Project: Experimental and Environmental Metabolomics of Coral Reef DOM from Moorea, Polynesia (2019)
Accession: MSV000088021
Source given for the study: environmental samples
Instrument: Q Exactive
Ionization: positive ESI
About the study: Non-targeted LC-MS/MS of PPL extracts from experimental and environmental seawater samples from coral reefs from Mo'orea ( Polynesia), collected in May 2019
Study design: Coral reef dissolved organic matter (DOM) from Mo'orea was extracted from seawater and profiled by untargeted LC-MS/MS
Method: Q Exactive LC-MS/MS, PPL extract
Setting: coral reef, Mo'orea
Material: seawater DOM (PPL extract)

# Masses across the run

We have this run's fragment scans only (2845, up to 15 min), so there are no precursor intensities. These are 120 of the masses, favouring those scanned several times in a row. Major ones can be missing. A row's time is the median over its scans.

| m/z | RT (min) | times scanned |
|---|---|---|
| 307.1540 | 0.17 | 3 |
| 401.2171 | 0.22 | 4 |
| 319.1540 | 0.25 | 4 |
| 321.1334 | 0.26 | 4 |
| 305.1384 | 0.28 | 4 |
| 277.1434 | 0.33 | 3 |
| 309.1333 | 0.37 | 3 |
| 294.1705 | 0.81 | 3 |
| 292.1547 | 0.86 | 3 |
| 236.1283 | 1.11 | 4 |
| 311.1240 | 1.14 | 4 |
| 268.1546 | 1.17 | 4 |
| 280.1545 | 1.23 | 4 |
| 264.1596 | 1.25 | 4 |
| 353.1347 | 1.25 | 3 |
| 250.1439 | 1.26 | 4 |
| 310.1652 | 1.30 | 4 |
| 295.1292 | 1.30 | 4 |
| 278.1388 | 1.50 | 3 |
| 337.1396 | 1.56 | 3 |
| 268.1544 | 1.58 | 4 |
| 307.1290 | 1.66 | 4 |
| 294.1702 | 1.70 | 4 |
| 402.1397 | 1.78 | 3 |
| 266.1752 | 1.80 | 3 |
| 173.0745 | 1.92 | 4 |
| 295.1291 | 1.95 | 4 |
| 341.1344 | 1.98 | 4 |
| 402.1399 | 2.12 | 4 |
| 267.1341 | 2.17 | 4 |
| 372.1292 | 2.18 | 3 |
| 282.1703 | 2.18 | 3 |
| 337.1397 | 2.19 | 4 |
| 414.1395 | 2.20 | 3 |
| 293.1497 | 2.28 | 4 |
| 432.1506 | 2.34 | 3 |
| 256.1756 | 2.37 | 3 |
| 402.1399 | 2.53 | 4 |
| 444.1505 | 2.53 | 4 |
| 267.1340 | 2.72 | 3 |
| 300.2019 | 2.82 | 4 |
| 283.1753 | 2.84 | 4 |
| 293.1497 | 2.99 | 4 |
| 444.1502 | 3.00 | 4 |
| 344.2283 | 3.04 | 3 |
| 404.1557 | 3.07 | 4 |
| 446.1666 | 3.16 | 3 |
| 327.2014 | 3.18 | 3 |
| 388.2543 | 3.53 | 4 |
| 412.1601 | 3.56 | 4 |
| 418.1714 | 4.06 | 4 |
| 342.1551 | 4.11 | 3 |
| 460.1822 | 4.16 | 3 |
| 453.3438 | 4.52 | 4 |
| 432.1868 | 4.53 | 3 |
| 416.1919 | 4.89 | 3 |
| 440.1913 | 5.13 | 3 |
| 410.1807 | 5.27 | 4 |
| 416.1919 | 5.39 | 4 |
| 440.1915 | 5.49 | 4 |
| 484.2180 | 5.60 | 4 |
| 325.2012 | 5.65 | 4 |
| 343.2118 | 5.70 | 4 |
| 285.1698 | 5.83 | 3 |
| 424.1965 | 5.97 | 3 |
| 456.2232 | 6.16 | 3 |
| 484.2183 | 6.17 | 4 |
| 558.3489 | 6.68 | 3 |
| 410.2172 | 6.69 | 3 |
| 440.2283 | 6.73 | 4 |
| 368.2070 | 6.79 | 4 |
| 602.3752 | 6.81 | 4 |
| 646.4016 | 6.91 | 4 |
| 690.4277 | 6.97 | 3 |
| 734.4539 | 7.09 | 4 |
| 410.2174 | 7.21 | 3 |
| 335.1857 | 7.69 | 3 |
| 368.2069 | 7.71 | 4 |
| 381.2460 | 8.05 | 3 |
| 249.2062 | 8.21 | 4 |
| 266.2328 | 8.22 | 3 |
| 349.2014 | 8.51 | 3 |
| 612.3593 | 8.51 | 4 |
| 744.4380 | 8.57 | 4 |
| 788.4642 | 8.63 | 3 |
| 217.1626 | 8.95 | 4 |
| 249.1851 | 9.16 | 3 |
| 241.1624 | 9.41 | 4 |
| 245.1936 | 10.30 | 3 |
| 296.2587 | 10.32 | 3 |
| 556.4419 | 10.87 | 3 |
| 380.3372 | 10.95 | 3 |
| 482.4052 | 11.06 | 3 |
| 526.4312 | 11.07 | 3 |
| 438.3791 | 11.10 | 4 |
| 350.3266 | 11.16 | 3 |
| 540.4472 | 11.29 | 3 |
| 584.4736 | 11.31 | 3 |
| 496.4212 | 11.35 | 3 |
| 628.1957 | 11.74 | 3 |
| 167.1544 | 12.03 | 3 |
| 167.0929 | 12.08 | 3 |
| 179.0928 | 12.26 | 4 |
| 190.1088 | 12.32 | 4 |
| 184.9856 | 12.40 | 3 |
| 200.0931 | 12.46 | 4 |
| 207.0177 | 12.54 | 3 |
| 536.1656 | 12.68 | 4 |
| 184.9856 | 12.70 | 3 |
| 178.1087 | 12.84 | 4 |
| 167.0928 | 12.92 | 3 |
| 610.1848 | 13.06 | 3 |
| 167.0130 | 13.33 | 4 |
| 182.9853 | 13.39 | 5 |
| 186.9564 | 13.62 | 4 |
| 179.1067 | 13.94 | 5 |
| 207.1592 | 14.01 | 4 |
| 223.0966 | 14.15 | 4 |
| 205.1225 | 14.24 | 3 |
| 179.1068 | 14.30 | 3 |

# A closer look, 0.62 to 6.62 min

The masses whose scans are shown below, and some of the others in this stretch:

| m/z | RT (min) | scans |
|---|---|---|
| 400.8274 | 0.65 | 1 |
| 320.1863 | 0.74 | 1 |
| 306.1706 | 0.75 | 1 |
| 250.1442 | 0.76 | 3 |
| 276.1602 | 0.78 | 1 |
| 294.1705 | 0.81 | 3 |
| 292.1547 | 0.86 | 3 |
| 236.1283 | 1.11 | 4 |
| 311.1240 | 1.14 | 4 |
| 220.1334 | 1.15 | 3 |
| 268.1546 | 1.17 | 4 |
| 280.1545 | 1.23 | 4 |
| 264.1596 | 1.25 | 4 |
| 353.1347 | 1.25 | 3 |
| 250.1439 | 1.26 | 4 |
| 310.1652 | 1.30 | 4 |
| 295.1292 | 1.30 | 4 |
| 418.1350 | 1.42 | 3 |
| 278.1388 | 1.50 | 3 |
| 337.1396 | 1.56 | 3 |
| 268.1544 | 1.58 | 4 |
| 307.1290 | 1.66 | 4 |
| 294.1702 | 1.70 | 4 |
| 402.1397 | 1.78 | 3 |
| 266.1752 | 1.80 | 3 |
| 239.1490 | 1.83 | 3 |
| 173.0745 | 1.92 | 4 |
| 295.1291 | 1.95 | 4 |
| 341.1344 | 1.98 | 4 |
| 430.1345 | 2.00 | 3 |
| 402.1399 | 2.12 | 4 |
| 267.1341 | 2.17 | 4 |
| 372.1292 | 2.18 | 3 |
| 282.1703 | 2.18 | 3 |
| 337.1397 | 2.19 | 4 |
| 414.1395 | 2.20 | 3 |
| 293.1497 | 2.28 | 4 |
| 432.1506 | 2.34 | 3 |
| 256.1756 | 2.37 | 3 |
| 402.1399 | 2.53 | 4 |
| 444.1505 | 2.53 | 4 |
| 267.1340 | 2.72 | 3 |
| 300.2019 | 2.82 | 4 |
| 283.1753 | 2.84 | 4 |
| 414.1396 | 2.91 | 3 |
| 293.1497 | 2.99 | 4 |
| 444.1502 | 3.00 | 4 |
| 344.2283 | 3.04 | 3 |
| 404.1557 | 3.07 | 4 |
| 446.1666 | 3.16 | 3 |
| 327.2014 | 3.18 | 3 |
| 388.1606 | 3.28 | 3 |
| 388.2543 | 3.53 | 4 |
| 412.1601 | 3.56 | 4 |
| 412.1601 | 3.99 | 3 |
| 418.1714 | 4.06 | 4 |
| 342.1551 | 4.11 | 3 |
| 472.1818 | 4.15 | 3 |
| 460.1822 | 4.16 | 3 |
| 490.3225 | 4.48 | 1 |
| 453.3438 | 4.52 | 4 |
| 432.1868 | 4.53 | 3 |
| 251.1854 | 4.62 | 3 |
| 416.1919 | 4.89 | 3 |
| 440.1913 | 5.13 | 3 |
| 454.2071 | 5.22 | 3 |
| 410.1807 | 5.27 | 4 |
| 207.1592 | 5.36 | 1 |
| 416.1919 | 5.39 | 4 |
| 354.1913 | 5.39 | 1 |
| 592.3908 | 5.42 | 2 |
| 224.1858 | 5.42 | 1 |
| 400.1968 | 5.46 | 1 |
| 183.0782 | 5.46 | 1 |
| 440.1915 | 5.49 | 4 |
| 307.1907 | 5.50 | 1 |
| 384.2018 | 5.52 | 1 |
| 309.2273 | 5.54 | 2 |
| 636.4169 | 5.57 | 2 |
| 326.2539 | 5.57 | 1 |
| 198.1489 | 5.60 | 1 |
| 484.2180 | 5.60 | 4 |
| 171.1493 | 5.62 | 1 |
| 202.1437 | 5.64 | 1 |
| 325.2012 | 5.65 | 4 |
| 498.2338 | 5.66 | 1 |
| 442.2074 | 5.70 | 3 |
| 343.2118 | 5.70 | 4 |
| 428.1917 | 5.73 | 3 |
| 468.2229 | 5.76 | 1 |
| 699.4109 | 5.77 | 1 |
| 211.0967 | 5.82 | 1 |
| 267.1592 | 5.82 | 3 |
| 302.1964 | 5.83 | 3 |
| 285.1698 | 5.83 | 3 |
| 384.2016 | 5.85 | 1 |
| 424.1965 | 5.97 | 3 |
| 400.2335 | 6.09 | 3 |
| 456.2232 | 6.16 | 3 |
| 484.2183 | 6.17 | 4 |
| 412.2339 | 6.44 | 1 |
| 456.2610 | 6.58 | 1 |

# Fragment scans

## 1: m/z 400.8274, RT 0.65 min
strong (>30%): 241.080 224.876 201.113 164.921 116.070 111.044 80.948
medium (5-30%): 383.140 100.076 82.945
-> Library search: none. Formula: undetermined. Fragments with one fitting formula: 116.070 C5H10NO2+, 111.044 C6H7O2+, 100.076 C5H10NO+.

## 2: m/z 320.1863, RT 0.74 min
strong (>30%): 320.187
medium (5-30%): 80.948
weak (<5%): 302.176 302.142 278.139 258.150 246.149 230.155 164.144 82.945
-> Ion formula probably C18H26NO4+. A better scan would help confirm this.

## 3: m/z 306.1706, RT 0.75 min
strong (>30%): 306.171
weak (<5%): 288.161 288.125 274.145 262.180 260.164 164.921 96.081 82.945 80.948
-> The ion is C17H24NO4+. A better scan would help confirm this.

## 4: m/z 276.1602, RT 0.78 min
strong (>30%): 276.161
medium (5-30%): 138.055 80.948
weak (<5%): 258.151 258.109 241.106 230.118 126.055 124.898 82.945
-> The ion is C16H22NO3+.

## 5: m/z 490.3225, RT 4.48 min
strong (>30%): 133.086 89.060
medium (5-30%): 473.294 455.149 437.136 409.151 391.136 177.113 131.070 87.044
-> Likely formula C21H44O11 ([M+NH4]+, ion C21H48NO11+). Likely class: Organooxygen compounds.
Peak assignments: 177.113: C8H17O4+ | 133.086: C6H13O3+ | 131.070: C6H11O3+ | 89.060: C4H9O2+ | 87.044: C4H7O2+

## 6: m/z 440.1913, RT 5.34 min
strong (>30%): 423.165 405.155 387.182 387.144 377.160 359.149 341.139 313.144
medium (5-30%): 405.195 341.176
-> Likely formula C21H26O9 ([M+NH4]+, ion C21H30NO9+).
Peak assignments: 423.165: C21H27O9+ | 405.155: C21H25O8+ | 387.144: C21H23O7+ | 377.160: C20H25O7+ | 359.149: C20H23O6+ | 341.139: C20H21O5+ | 313.144: C19H21O4+

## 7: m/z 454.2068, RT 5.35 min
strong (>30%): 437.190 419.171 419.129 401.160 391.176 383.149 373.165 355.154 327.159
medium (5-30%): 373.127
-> Likely formula C22H28O9 ([M+NH4]+, ion C22H32NO9+). Likely class: Prenol lipids.
Peak assignments: 419.171: C22H27O8+ | 401.160: C22H25O7+ | 391.176: C21H27O7+ | 383.149: C22H23O6+ | 373.165: C21H25O6+ | 355.154: C21H23O5+ | 327.159: C20H23O4+

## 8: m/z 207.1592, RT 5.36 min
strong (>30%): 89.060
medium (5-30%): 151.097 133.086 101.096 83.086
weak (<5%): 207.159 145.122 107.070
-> The ion is C10H23O4+. Likely class: Organooxygen compounds.
Peak assignments: 207.159: C10H23O4+ precursor | 151.097: C6H15O4+ | 133.086: C6H13O3+ | 101.096: C6H13O+ | 89.060: C4H9O2+ | 83.086: C6H11+

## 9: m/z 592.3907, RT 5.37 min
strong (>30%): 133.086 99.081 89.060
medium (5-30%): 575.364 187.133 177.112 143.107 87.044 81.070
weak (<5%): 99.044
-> Likely formula C26H54O13 ([M+NH4]+, ion C26H58NO13+). Likely class: Organooxygen compounds.
Peak assignments: 575.364: C26H55O13+ | 187.133: C10H19O3+ | 177.112: C8H17O4+ | 143.107: C8H15O2+ | 133.086: C6H13O3+ | 99.081: C6H11O+ | 99.044: C5H7O2+ | 89.060: C4H9O2+ | 87.044: C4H7O2+ | 81.070: C6H9+

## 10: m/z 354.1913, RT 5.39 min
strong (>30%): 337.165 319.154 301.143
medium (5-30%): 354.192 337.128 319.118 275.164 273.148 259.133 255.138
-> The ion is C18H28NO6+.
Peak assignments: 354.192: C18H28NO6+ precursor | 337.165: C18H25O6+ | 319.154: C18H23O5+ | 301.143: C18H21O4+ | 275.164: C17H23O3+ | 273.148: C17H21O3+ | 259.133: C16H19O3+ | 255.138: C17H19O2+

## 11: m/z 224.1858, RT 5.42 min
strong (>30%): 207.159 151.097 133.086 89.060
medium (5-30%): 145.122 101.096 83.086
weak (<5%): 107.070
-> Best structure, with high confidence: Triethylene glycol monobutyl ether, CCCCOCCOCCOCCO (C10H22O4, [M+NH4]+). Likely class: Organooxygen compounds.
Candidates for C10H22O4 [M+NH4]+, with the chance of each: Triethylene glycol monobutyl ether, CCCCOCCOCCOCCO, p=0.96 | not listed, p=0.04
Peak assignments: 207.159: C10H23O4+ | 151.097: C6H15O4+ (piece *OCCOCCOCCO) | 145.122: C8H17O2+ (piece *CCOCCOCCCC) | 101.096: C6H13O+ (piece *CCOCCCC) | 89.060: C4H9O2+ (piece *CCOCCO) | 83.086: C6H11+

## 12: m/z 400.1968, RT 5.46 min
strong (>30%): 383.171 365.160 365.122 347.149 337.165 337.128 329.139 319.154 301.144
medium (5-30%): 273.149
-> Likely formula C19H26O8 ([M+NH4]+, ion C19H30NO8+).
Peak assignments: 383.171: C19H27O8+ | 365.160: C19H25O7+ | 347.149: C19H23O6+ | 337.165: C18H25O6+ | 337.128: C17H21O7+ | 329.139: C19H21O5+ | 319.154: C18H23O5+ | 301.144: C18H21O4+ | 273.149: C17H21O3+

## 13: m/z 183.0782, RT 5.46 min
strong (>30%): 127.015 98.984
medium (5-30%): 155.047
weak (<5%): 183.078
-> Best structure, with high confidence: Triethyl phosphate, CCOP(=O)(OCC)OCC (C6H15O4P, [M+H]+). Likely class: Organic phosphoric acids and derivatives.
Candidates for C6H15O4P [M+H]+, with the chance of each: Triethyl phosphate, CCOP(=O)(OCC)OCC, p=0.98 | not listed, p=0.02
Peak assignments: 183.078: C6H16O4P+ precursor | 155.047: C4H12O4P+ | 127.015: C2H8O4P+ | 98.984: H4O4P+

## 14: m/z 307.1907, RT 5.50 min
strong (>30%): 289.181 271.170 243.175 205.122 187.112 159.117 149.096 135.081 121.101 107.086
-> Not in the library, but it fragments like Damsin (C=C1C(=O)OC2C1CCC(C)C1CCC(=O)C12C) offset by +58.0419 = +C3H6O. 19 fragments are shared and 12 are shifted. That gives C18H26O4 ([M+H]+). The formula is firmer than the structure.
Peak assignments: 289.181: C18H25O3+ | 271.170: C18H23O2+ | 243.175: C17H23O+ | 205.122: C13H17O2+ | 187.112: C13H15O+ | 159.117: C12H15+ | 149.096: C10H13O+ | 135.081: C9H11O+ | 121.101: C9H13+ | 107.086: C8H11+

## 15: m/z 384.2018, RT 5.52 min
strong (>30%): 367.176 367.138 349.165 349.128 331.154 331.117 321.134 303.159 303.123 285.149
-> Likely formula C19H26O7 ([M+NH4]+, ion C19H30NO7+).
Peak assignments: 367.176: C19H27O7+ | 349.165: C19H25O6+ | 331.154: C19H23O5+ | 321.134: C17H21O6+ | 303.159: C18H23O4+ | 303.123: C17H19O5+ | 285.149: C18H21O3+

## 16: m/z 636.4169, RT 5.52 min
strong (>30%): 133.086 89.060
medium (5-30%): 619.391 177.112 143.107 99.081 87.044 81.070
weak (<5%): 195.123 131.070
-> Likely formula C28H58O14 ([M+NH4]+, ion C28H62NO14+).
Peak assignments: 619.391: C28H59O14+ | 177.112: C8H17O4+ | 143.107: C8H15O2+ | 133.086: C6H13O3+ | 131.070: C6H11O3+ | 99.081: C6H11O+ | 89.060: C4H9O2+ | 87.044: C4H7O2+ | 81.070: C6H9+

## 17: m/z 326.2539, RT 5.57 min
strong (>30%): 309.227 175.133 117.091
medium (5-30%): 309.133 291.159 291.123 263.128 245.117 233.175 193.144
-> Likely formula C15H32O6 ([M+NH4]+, ion C15H36NO6+). Likely class: Organooxygen compounds.
Peak assignments: 309.227: C15H33O6+ | 233.175: C12H25O4+ | 193.144: C9H21O4+ | 175.133: C9H19O3+ | 117.091: C6H13O2+

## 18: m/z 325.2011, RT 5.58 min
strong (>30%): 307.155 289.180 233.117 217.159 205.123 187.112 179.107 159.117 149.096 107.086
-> The ion is C18H29O5+.
Peak assignments: 289.180: C18H25O3+ | 217.159: C15H21O+ | 205.123: C13H17O2+ | 179.107: C11H15O2+ | 159.117: C12H15+ | 149.096: C10H13O+ | 107.086: C8H11+

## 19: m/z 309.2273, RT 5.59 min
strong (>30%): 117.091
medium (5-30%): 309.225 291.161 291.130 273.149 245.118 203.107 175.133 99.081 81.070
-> Comes out with scan 17, and the two masses fit one molecule, C15H32O6, as [M+NH4]+ there and [M+H]+ here. The ion is then C15H33O6+.
Peak assignments: 309.225: C15H33O6+ precursor | 175.133: C9H19O3+ | 117.091: C6H13O2+ | 99.081: C6H11O+ | 81.070: C6H9+

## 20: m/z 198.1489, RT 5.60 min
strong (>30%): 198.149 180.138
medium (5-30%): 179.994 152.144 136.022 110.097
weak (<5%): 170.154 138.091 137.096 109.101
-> The ion is C11H20NO2+.
Peak assignments: 198.149: C11H20NO2+ precursor | 180.138: C11H18NO+ | 170.154: C10H20NO+ | 152.144: C10H18N+ | 138.091: C8H12NO+ | 137.096: C9H13O+ | 110.097: C7H12N+ | 109.101: C8H13+

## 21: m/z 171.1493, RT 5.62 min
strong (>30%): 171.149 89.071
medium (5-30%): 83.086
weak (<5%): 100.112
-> Likely formula C9H18N2O ([M+H]+, ion C9H19N2O+).
Candidates for C9H18N2O [M+H]+, with the chance of each: 2-amino-N-cyclohexylpropanamide, CC(N)C(=O)NC1CCCCC1, p=0.08 | 2-(methylamino)-N-(1-methylcyclopentyl)acetamide, CNCC(=O)NC1(C)CCCC1, p=0.04 | 1-Cyclohexyl-3-ethylurea, CCNC(=O)NC1CCCCC1, p=0.04 | not listed, p=0.84
Peak assignments: 171.149: C9H19N2O+ precursor | 89.071: C3H9N2O+ | 83.086: C6H11+

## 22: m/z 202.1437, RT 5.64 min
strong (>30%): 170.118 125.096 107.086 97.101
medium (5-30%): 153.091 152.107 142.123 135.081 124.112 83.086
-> The ion is C10H20NO3+. Likely class: Fatty Acyls.
Peak assignments: 170.118: C9H16NO2+ | 153.091: C9H13O2+ | 152.107: C9H14NO+ | 142.123: C8H16NO+ | 135.081: C9H11O+ | 125.096: C8H13O+ | 124.112: C8H14N+ | 107.086: C8H11+ | 97.101: C7H13+ | 83.086: C6H11+

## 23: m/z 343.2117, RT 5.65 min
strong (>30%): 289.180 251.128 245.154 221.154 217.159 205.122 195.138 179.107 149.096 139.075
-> The ion is C18H31O6+.
Peak assignments: 289.180: C18H25O3+ | 245.154: C16H21O2+ | 221.154: C14H21O2+ | 217.159: C15H21O+ | 195.138: C12H19O2+ | 179.107: C11H15O2+ | 149.096: C10H13O+ | 139.075: C8H11O2+

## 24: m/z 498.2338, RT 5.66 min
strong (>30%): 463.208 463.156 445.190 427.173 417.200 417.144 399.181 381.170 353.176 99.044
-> The ion is C24H36NO10+.
Peak assignments: 417.200: C19H31NO9+• | 399.181: C23H27O6+ | 381.170: C23H25O5+ | 353.176: C22H25O4+ | 99.044: C5H7O2+

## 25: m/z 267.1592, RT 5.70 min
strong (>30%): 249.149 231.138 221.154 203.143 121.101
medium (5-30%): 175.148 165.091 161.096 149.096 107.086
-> The ion is C15H23O4+. Likely class: Prenol lipids.
Peak assignments: 249.149: C15H21O3+ | 231.138: C15H19O2+ | 221.154: C14H21O2+ | 203.143: C14H19O+ | 175.148: C13H19+ | 165.091: C10H13O2+ | 161.096: C11H13O+ | 149.096: C10H13O+ | 121.101: C9H13+ | 107.086: C8H11+

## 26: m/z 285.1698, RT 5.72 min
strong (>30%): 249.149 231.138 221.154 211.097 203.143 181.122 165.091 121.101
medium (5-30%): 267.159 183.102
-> The ion is C15H25O5+.
Peak assignments: 267.159: C15H23O4+ | 249.149: C15H21O3+ | 231.138: C15H19O2+ | 221.154: C14H21O2+ | 211.097: C11H15O4+ | 203.143: C14H19O+ | 183.102: C10H15O3+ | 181.122: C11H17O2+ | 165.091: C10H13O2+ | 121.101: C9H13+

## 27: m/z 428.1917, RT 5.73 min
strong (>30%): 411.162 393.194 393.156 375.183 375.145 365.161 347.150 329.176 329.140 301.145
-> Likely formula C20H26O9 ([M+NH4]+, ion C20H30NO9+).
Peak assignments: 393.156: C20H25O8+ | 375.145: C20H23O7+ | 347.150: C19H23O6+ | 329.140: C19H21O5+ | 301.145: C18H21O4+

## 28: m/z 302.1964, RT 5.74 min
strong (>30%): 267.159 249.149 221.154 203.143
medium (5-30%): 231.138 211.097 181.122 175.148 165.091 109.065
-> The ion is C15H28NO5+.
Peak assignments: 267.159: C15H23O4+ | 249.149: C15H21O3+ | 231.138: C15H19O2+ | 221.154: C14H21O2+ | 203.143: C14H19O+ | 181.122: C11H17O2+ | 175.148: C13H19+ | 165.091: C10H13O2+ | 109.065: C7H9O+

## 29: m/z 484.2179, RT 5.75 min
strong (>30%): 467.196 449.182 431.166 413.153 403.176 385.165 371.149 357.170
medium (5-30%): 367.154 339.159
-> The ion is C23H34NO10+.
Peak assignments: 449.182: C23H29O9+ | 403.176: C22H27O7+ | 385.165: C22H25O6+ | 371.149: C21H23O6+ | 367.154: C22H23O5+ | 357.170: C21H25O5+ | 339.159: C21H23O4+

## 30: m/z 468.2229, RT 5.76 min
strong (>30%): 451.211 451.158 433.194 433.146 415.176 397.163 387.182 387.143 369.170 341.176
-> Likely formula C23H30O9 ([M+NH4]+, ion C23H34NO9+).
Peak assignments: 415.176: C23H27O7+ | 387.182: C22H27O6+ | 387.143: C21H23O7+ | 369.170: C22H25O5+ | 341.176: C21H25O4+

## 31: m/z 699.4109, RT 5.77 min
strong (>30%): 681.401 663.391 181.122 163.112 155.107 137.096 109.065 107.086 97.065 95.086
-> Ion formula probably C40H59O10+.
Peak assignments: 681.401: C40H57O9+ | 663.391: C40H55O8+ | 181.122: C11H17O2+ | 163.112: C11H15O+ | 155.107: C9H15O2+ | 137.096: C9H13O+ | 109.065: C7H9O+ | 107.086: C8H11+ | 97.065: C6H9O+ | 95.086: C7H11+

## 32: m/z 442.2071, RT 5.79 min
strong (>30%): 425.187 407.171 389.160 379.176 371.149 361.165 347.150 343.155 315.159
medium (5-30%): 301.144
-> Likely formula C21H28O9 ([M+NH4]+, ion C21H32NO9+).
Peak assignments: 407.171: C21H27O8+ | 389.160: C21H25O7+ | 379.176: C20H27O7+ | 371.149: C21H23O6+ | 361.165: C20H25O6+ | 347.150: C19H23O6+ | 343.155: C20H23O5+ | 315.159: C19H23O4+ | 301.144: C18H21O4+

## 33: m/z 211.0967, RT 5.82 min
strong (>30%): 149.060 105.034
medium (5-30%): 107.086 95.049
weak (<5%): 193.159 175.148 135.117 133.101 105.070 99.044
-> Likely formula C11H14O4 ([M+H]+, ion C11H15O4+). Likely class: Benzene and substituted derivatives.
Candidates for C11H14O4 [M+H]+, with the chance of each: 2-(2-Hydroxyethoxy)ethyl benzoate, O=C(OCCOCCO)c1ccccc1, p=0.37 | not listed, p=0.63
Peak assignments: 149.060: C9H9O2+ | 107.086: C8H11+ | 105.070: C8H9+ | 105.034: C7H5O+ | 95.049: C6H7O+

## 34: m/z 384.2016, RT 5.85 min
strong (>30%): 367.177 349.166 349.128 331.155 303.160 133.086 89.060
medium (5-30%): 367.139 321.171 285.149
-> Likely formula C19H26O7 ([M+NH4]+, ion C19H30NO7+).
Peak assignments: 349.166: C19H25O6+ | 331.155: C19H23O5+ | 321.171: C18H25O5+ | 303.160: C18H23O4+ | 285.149: C18H21O3+ | 133.086: C6H13O3+ | 89.060: C4H9O2+

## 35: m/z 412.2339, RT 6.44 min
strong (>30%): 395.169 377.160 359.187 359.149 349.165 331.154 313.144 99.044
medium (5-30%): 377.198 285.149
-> Likely formula C21H30O7 ([M+NH4]+, ion C21H34NO7+).
Peak assignments: 359.187: C21H27O5+ | 349.165: C19H25O6+ | 331.154: C19H23O5+ | 313.144: C19H21O4+ | 285.149: C18H21O3+ | 99.044: C5H7O2+

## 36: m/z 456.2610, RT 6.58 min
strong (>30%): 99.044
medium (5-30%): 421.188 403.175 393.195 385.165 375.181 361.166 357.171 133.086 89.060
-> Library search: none. Formula: undetermined. Fragments with one fitting formula: 133.086 C6H13O3+, 99.044 C5H7O2+, 89.060 C4H9O2+. Possible markers: 133.086 (polyethylene glycol unit), 89.060 (polyethylene glycol unit).

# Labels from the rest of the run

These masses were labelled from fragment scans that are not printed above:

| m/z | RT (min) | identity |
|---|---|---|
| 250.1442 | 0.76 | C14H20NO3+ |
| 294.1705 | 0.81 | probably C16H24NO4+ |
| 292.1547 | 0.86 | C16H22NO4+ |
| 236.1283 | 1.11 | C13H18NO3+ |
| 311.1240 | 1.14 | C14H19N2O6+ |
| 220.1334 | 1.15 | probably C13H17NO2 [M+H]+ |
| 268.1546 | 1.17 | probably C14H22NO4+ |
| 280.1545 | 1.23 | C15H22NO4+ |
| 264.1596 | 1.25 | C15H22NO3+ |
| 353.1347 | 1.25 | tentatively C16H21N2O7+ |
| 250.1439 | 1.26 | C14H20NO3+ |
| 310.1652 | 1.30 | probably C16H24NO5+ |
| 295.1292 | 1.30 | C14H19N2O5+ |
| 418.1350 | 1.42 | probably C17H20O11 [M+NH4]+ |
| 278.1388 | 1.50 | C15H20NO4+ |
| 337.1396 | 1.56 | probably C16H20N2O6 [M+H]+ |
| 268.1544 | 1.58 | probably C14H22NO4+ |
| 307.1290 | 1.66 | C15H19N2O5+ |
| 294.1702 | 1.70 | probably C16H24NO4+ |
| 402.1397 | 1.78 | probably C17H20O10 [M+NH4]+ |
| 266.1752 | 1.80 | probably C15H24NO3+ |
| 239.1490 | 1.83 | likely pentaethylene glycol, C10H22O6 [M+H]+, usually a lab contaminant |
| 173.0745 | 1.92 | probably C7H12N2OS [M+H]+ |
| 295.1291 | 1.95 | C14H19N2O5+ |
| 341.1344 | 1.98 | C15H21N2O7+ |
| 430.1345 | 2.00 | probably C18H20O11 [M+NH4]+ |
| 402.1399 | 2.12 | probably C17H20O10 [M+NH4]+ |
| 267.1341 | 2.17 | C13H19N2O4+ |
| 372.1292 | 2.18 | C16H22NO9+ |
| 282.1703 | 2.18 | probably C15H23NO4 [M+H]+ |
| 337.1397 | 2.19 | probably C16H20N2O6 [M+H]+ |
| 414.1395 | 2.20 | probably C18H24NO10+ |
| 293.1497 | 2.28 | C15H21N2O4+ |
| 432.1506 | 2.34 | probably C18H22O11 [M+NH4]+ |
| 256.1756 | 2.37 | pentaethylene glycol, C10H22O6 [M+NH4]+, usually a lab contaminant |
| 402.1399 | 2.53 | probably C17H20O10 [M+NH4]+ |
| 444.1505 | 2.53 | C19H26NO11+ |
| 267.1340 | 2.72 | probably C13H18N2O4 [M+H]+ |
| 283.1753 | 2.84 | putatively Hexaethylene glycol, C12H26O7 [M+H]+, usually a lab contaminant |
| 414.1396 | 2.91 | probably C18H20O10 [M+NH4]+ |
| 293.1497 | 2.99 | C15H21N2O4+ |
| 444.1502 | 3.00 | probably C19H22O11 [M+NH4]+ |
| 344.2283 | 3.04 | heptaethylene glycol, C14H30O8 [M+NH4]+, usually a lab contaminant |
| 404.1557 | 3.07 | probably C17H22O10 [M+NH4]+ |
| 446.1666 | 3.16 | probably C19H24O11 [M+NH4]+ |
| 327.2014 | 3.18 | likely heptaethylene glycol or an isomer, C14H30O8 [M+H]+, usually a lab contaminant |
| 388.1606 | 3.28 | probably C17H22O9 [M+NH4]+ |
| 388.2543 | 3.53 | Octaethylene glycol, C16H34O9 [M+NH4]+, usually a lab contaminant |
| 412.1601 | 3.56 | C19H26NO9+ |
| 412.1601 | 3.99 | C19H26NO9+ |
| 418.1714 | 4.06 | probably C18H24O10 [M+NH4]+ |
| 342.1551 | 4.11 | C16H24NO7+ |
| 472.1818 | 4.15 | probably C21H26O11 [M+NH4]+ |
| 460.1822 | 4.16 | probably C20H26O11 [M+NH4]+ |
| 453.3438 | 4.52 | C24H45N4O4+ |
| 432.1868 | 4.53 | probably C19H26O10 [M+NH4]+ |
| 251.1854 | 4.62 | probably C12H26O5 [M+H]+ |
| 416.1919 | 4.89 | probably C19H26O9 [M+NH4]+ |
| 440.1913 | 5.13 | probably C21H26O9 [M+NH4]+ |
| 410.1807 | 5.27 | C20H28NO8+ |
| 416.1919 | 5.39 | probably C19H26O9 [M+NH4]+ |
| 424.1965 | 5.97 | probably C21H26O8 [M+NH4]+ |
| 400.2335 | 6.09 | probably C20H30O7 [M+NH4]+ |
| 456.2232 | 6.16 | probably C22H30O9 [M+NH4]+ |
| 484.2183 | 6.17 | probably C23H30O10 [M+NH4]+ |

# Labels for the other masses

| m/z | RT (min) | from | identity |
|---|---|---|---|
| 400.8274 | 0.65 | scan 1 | not assigned |
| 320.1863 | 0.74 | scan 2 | tentatively C18H26NO4+ |
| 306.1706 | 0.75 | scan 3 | probably C17H24NO4+ |
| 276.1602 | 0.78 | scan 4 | probably C16H22NO3+ |
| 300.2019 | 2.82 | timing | probably [M+NH4]+ of the molecule that gives 283.1753 (putatively Hexaethylene glycol), usually a lab contaminant |
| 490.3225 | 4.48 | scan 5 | probably C21H44O11 [M+NH4]+, in a PEG-type series, so probably a contaminant |
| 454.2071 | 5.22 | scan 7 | probably C22H28O9 [M+NH4]+ |
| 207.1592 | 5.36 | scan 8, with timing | probably [M+H]+ of the molecule that gives 224.1858 (Triethylene glycol monobutyl ether), usually a lab contaminant |
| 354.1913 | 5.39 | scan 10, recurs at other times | C18H28NO6+ (perhaps background, or a peak's tail) |
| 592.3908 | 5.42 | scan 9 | probably C26H54O13 [M+NH4]+, in a PEG-type series, so probably a contaminant |
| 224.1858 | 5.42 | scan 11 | Triethylene glycol monobutyl ether, C10H22O4 [M+NH4]+, usually a lab contaminant |
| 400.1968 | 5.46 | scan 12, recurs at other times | probably C19H26O8 [M+NH4]+ (perhaps background, or a peak's tail) |
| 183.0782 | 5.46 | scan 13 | Triethyl phosphate, C6H15O4P [M+H]+, usually a lab contaminant |
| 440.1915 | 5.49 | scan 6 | probably C21H26O9 [M+NH4]+ |
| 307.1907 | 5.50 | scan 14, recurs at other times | probably C18H26O4 [M+H]+ (perhaps background, or a peak's tail) |
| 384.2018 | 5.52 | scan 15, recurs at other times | probably C19H26O7 [M+NH4]+ (perhaps background, or a peak's tail) |
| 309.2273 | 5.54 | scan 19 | probably C15H32O6 [M+H]+ |
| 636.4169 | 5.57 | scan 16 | probably C28H58O14 [M+NH4]+, in a PEG-type series, so probably a contaminant |
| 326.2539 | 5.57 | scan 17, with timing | probably [M+NH4]+ of the molecule that gives 309.2273 (C15H32O6) |
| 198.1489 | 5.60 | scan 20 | C11H20NO2+ |
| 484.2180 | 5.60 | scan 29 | C23H34NO10+ |
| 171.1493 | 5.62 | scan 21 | probably C9H18N2O [M+H]+ |
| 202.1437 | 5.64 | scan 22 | C10H20NO3+ |
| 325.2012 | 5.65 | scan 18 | C18H29O5+ |
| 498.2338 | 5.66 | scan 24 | C24H36NO10+ |
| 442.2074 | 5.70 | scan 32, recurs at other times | probably C21H28O9 [M+NH4]+ (perhaps background, or a peak's tail) |
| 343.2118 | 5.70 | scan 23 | C18H31O6+ |
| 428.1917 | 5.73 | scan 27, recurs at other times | probably C20H26O9 [M+NH4]+ (perhaps background, or a peak's tail) |
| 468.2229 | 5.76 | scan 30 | probably C23H30O9 [M+NH4]+ |
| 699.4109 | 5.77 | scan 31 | tentatively C40H59O10+ |
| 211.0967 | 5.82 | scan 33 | probably C11H14O4 [M+H]+ |
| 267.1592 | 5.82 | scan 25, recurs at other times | C15H23O4+ (perhaps background, or a peak's tail) |
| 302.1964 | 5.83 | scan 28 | C15H28NO5+ |
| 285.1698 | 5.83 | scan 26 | C15H25O5+ |
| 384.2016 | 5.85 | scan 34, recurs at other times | probably C19H26O7 [M+NH4]+ (perhaps background, or a peak's tail) |
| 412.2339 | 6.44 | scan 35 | probably C21H30O7 [M+NH4]+ |
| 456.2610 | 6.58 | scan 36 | not assigned |

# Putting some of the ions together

- At 2.84 min, 2 masses probably come from one molecule, putatively Hexaethylene glycol (C12H26O7), usually a lab contaminant: 283.1753 [M+H]+ and 300.2019 [M+NH4]+.
- At 5.42 min, 2 masses probably come from one molecule, Triethylene glycol monobutyl ether (C10H22O4), usually a lab contaminant: 224.1858 [M+NH4]+ and 207.1592 [M+H]+.
- At 5.54 min, 2 masses probably come from one molecule, C15H32O6: 309.2273 [M+H]+ and 326.2539 [M+NH4]+.